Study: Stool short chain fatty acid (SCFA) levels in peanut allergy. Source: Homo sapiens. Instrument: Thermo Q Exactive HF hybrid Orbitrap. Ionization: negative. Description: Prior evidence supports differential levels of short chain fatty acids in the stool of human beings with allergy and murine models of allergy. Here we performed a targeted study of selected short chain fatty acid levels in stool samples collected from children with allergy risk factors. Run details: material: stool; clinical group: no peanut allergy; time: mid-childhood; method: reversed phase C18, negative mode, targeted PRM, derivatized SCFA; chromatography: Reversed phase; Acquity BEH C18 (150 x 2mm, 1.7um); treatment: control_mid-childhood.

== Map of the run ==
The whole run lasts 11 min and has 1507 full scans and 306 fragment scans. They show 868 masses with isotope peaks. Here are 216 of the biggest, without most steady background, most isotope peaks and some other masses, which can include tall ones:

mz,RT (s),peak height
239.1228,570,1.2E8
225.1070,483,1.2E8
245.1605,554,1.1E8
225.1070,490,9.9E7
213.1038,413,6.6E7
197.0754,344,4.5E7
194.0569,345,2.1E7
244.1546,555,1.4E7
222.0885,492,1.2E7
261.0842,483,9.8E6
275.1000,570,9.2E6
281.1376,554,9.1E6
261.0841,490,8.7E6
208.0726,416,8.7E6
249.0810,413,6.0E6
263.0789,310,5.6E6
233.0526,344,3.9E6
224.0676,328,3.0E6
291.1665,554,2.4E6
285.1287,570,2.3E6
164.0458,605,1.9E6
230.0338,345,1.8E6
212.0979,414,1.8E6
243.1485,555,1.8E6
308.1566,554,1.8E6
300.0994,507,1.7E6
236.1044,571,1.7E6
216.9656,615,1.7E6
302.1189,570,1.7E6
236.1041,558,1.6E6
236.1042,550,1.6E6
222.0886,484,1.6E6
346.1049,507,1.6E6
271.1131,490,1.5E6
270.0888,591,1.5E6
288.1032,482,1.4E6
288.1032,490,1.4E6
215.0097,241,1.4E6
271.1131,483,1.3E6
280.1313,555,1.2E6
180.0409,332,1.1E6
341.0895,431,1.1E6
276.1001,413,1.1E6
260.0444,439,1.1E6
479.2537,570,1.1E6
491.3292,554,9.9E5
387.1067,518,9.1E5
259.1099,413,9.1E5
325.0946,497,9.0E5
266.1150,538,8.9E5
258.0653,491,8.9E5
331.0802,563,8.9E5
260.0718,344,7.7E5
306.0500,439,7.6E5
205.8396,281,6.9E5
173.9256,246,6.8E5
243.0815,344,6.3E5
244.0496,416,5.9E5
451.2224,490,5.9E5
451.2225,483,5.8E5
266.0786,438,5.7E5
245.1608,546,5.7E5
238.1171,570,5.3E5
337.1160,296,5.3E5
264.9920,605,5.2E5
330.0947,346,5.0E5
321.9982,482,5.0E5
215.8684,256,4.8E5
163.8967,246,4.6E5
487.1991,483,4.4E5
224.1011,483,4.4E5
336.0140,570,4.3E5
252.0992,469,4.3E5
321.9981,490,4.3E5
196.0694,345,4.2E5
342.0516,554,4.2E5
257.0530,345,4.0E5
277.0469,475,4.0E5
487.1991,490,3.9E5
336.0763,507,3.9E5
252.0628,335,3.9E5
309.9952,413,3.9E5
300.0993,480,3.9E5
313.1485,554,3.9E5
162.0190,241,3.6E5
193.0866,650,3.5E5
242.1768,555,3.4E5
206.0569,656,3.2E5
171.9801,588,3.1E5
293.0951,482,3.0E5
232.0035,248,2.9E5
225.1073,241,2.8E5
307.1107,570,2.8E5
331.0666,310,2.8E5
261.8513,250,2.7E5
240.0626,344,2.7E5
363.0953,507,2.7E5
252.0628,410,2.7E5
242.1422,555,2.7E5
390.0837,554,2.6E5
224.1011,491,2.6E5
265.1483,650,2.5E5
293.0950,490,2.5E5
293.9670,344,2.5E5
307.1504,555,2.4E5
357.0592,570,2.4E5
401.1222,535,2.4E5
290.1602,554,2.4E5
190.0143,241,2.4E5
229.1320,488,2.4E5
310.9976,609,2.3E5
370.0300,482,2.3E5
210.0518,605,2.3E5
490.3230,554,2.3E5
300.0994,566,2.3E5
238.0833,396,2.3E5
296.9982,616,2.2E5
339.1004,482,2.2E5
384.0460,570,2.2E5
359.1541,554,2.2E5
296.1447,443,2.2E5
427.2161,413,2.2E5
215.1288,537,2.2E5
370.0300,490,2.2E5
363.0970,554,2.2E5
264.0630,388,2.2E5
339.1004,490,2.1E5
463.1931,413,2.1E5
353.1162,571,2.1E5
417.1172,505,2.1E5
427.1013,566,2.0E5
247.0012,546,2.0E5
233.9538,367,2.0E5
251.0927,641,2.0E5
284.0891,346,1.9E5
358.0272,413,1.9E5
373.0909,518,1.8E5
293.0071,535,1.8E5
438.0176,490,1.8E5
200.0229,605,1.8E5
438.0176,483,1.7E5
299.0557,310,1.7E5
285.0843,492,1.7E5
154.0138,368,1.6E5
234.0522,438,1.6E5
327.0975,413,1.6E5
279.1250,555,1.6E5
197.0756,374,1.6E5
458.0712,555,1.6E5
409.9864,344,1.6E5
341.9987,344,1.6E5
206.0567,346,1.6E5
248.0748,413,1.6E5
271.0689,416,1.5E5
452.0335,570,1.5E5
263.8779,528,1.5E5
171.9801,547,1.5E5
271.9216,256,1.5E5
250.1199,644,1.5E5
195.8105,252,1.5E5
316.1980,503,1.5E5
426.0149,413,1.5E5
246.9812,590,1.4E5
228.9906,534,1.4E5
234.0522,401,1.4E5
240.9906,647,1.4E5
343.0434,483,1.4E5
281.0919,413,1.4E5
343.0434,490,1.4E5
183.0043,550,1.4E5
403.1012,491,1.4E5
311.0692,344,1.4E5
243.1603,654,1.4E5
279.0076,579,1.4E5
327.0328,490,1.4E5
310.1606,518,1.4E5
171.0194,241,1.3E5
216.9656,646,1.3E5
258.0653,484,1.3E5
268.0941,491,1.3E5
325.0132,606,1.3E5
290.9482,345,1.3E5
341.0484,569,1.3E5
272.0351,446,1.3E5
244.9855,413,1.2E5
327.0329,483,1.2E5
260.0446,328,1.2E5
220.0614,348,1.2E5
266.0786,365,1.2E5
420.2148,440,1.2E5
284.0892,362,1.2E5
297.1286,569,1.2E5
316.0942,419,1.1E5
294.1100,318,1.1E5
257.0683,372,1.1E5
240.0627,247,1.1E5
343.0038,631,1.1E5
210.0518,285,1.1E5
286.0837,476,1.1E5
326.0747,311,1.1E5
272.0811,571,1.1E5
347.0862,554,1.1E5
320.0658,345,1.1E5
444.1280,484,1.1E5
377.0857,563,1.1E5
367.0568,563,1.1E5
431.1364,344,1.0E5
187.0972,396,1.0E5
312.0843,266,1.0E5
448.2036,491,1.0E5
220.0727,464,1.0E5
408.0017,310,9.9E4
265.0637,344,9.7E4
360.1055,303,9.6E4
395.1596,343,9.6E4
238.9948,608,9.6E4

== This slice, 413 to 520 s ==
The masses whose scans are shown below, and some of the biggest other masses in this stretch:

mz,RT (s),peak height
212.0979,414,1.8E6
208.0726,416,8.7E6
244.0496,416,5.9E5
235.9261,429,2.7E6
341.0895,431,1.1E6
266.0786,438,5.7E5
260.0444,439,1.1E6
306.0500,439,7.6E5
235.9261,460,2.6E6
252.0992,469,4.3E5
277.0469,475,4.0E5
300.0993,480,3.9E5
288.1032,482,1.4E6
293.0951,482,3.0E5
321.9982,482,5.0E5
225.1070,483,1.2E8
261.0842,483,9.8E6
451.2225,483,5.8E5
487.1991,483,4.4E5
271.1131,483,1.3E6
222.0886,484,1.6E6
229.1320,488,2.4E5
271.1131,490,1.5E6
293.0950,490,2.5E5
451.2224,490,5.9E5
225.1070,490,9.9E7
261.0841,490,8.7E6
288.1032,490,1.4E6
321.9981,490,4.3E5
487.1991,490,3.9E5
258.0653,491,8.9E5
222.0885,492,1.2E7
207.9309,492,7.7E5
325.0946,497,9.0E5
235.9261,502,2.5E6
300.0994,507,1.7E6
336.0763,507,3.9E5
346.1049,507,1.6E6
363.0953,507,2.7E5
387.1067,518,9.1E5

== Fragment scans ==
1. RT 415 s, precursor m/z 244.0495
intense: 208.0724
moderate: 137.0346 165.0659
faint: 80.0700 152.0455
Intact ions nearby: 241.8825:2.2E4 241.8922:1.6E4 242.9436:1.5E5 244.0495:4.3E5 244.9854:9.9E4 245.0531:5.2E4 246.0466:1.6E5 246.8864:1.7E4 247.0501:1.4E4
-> Tentative composition C9H11ClN3O3-.
Ranked candidates for C9H11N3O3 [M+Cl]-:
- N'-(4-nitrophenyl)propanehydrazide, CCC(=O)NNc1ccc([N+](=O)[O-])cc1 (0.39)
- 2-(ethylamino)-5-nitrobenzamide, CCNc1ccc([N+](=O)[O-])cc1C(N)=O (0.04)
- not listed (0.57)
Annotated peaks:
- m/z 208.0724 C9H10N3O3-
- m/z 165.0659 C8H9N2O2-
- m/z 152.0455 C6H6N3O2-

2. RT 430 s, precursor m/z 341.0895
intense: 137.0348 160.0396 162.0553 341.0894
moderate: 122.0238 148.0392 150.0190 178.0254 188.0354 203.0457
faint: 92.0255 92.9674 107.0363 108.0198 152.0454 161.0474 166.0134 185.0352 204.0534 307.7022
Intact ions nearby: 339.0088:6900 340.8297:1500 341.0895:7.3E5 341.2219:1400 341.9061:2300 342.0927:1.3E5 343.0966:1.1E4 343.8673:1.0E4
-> Tentative composition C16H13N4O5-.
Annotated peaks:
- m/z 341.0894 C16H13N4O5- (precursor)
- m/z 203.0457 C10H7N2O3-
- m/z 188.0354 C10H6NO3-
- m/z 178.0254 C7H4N3O3-
- m/z 166.0134 C7H4NO4-
- m/z 162.0553 C9H8NO2-
- m/z 160.0396 C9H6NO2-
- m/z 152.0454 C6H6N3O2-
- m/z 150.0190 C7H4NO3-
- m/z 148.0392 C8H6NO2-
- m/z 122.0238 C6H4NO2-
- m/z 107.0363 C4H3N4-
- m/z 92.0255 C4H2N3-

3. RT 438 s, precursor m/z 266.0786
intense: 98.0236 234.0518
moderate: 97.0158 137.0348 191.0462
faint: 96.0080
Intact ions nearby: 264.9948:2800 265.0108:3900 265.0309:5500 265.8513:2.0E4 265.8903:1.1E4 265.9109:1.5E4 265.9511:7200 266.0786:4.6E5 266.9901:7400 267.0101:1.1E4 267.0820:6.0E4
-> Precursor loses CH4O to 234.0518.

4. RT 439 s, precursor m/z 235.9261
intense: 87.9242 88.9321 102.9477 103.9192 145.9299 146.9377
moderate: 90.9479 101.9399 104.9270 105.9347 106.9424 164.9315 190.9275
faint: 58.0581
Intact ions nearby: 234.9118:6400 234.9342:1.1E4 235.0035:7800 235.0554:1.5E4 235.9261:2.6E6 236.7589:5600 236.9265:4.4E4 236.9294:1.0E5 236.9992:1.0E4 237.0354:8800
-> Likely inorganic or metal-containing ion.

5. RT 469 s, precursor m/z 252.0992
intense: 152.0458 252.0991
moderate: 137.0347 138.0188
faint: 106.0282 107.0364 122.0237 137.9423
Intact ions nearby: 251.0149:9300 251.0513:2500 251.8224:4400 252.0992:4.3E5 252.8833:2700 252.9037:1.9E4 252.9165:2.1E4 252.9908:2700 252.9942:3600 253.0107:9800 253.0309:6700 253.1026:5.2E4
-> Tentative composition C11H14N3O4-.
Ranked candidates for C11H15N3O4 [M-H]-:
- tert-butyl N-(4-nitroanilino)carbamate, CC(C)(C)OC(=O)NNc1ccc([N+](=O)[O-])cc1 (0.18)
- not listed (0.82)
Annotated peaks:
- m/z 252.0991 C11H14N3O4- (precursor)
- m/z 152.0458 C6H6N3O2-
- m/z 138.0188 C6H4NO3-
- m/z 122.0237 C6H4NO2-

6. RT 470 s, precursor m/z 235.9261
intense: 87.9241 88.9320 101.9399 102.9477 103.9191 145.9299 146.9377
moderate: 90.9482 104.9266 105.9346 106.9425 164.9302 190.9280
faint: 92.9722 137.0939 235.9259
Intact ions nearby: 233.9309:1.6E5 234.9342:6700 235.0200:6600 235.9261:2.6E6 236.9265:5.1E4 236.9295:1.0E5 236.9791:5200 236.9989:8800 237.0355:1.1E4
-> Likely inorganic or metal-containing ion.

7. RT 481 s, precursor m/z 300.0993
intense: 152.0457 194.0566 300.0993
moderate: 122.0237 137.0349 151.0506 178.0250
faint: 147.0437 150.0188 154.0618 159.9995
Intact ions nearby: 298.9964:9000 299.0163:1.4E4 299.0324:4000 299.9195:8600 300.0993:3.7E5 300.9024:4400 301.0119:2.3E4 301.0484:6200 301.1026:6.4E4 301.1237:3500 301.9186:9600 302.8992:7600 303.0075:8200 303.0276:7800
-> Tentative formulas, best first: C15H14N3O4- 0.35.

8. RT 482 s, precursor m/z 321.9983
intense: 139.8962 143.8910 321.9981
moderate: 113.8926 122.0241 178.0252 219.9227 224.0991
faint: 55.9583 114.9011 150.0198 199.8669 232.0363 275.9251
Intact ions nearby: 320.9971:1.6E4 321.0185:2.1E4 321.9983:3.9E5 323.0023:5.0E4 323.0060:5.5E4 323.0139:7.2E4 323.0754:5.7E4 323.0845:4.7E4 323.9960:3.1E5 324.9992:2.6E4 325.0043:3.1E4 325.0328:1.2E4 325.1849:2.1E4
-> Likely inorganic or metal-containing ion.

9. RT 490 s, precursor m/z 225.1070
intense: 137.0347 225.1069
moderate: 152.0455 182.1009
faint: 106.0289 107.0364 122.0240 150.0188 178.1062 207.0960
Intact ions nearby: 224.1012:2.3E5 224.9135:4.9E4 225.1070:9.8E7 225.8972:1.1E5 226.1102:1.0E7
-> Precursor loses HNCO to 182.1009.

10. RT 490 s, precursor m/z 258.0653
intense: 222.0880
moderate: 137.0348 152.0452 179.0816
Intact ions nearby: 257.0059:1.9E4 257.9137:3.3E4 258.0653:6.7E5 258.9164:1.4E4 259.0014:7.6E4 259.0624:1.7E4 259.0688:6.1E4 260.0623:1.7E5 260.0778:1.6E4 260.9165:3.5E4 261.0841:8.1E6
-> Ion C10H13ClN3O3-, likely [M+Cl]- of C10H13N3O3; structure open. Another ion of the same compound would help confirm this.
Annotated peaks:
- m/z 222.0880 C10H12N3O3-
- m/z 179.0816 C9H11N2O2-
- m/z 152.0452 C6H6N3O2-

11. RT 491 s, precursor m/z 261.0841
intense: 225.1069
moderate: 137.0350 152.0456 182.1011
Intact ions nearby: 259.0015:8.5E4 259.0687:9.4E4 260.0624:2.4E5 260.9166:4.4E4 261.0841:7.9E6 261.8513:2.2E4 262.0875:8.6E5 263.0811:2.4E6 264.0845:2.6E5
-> Precursor loses HCl to 225.1069.

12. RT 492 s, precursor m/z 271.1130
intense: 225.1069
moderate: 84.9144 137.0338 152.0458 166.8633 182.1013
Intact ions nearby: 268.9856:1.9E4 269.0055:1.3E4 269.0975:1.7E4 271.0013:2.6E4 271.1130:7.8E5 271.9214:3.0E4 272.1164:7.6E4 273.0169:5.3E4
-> Precursor loses CH2O2 to 225.1069.

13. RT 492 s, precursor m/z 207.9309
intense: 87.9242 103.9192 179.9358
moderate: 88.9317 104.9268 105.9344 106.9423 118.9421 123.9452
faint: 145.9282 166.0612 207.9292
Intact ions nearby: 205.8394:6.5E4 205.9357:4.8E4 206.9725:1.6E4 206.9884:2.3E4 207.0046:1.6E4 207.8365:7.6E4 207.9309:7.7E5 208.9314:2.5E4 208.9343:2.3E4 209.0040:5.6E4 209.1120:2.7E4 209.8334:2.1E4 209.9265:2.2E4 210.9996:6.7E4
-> Likely inorganic or metal-containing ion.

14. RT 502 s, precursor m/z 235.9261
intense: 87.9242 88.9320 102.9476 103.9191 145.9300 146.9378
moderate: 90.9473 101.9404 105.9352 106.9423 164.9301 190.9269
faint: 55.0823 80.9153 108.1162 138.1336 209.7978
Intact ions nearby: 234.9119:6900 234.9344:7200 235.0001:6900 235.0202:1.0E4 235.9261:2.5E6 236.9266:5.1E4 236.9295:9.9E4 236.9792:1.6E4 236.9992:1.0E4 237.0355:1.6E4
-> Likely inorganic or metal-containing ion.

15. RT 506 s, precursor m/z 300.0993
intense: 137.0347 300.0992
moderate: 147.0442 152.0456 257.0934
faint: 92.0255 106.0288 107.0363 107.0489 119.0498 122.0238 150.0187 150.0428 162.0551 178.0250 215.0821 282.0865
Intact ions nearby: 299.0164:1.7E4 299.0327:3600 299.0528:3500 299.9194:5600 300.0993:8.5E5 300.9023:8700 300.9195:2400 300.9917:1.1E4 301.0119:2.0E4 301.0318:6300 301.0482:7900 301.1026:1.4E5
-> Tentative composition C15H14N3O4-.
Annotated peaks:
- m/z 300.0992 C15H14N3O4- (precursor)
- m/z 215.0821 C12H11N2O2-
- m/z 178.0250 C7H4N3O3-
- m/z 162.0551 C9H8NO2-
- m/z 152.0456 C6H6N3O2-
- m/z 150.0428 C7H6N2O2-•
- m/z 150.0187 C7H4NO3-
- m/z 147.0442 C9H7O2-
- m/z 122.0238 C6H4NO2-
- m/z 119.0498 C8H7O-
- m/z 106.0288 C6H4NO-

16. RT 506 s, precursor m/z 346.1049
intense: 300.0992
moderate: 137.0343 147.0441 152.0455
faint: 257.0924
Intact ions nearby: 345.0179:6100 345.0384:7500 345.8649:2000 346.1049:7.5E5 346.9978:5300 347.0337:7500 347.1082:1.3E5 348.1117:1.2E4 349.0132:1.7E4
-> Appears at about the same time as scan 15, and together they fit one molecule, C15H15N3O4, as [M-H]- there and [M+HCOO]- here. That would make the ion C16H16N3O6-.

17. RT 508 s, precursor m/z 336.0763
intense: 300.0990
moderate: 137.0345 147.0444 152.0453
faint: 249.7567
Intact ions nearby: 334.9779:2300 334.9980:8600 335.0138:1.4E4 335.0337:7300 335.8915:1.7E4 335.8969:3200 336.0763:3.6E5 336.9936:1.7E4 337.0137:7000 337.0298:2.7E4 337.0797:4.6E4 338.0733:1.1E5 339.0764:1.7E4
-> Comes out with scan 15, and the two masses fit one molecule, C15H15N3O4, as [M-H]- there and [M+Cl]- here. So this ion is probably C15H15ClN3O4-.

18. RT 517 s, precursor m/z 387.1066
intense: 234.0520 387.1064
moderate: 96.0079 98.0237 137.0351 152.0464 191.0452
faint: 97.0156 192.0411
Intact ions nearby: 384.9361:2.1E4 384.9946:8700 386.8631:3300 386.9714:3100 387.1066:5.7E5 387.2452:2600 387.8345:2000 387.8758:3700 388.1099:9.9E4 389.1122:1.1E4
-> Tentative formulas, best first: C14H20N4O7P- 0.26.

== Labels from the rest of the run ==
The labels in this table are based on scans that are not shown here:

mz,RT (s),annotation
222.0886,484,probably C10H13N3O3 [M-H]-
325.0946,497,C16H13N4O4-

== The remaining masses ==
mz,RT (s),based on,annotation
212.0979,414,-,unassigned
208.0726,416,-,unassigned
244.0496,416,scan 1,tentatively C9H11ClN3O3-
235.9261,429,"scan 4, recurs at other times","probably an inorganic or metal-containing ion (perhaps background, or a peak's tail)"
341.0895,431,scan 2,tentatively C16H13N4O5-
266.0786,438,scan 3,unassigned
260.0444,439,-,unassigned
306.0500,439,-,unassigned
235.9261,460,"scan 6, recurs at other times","probably an inorganic or metal-containing ion (perhaps background, or a peak's tail)"
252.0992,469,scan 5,tentatively C11H14N3O4-
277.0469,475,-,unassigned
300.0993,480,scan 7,unassigned
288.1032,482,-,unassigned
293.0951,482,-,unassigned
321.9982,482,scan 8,probably an inorganic or metal-containing ion
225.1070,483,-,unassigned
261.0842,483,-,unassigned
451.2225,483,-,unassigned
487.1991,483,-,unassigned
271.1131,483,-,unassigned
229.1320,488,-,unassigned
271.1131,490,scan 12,unassigned
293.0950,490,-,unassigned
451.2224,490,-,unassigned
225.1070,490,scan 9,unassigned
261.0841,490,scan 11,unassigned
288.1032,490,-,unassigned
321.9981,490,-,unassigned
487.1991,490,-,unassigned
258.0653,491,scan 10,probably C10H13N3O3 [M+Cl]-
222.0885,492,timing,probably [M-H]- of the molecule that gives 258.0653 (C10H13N3O3)
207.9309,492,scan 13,probably an inorganic or metal-containing ion
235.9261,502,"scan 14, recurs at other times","probably an inorganic or metal-containing ion (perhaps background, or a peak's tail)"
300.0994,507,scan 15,"tentatively C15H14N3O4-, which with 346.1049, 336.0763 and 363.0953 fits [M-H]- of C15H15N3O4"
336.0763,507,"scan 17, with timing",probably [M+Cl]- of the molecule that gives 300.0994 (tentatively C15H15N3O4)
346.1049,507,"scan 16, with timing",probably [M+HCOO]- of the molecule that gives 300.0994 (tentatively C15H15N3O4)
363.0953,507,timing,probably [M+NO3]- of the molecule that gives 300.0994 (tentatively C15H15N3O4)
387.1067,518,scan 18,unassigned

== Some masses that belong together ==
- At 491 s, 2 masses probably come from one molecule, C10H13N3O3: 258.0653 [M+Cl]- and 222.0885 [M-H]-.
- At 507 s, 4 masses probably come from one molecule, C15H15N3O4: 300.0994 [M-H]-, 346.1049 [M+HCOO]-, 336.0763 [M+Cl]- and 363.0953 [M+NO3]-.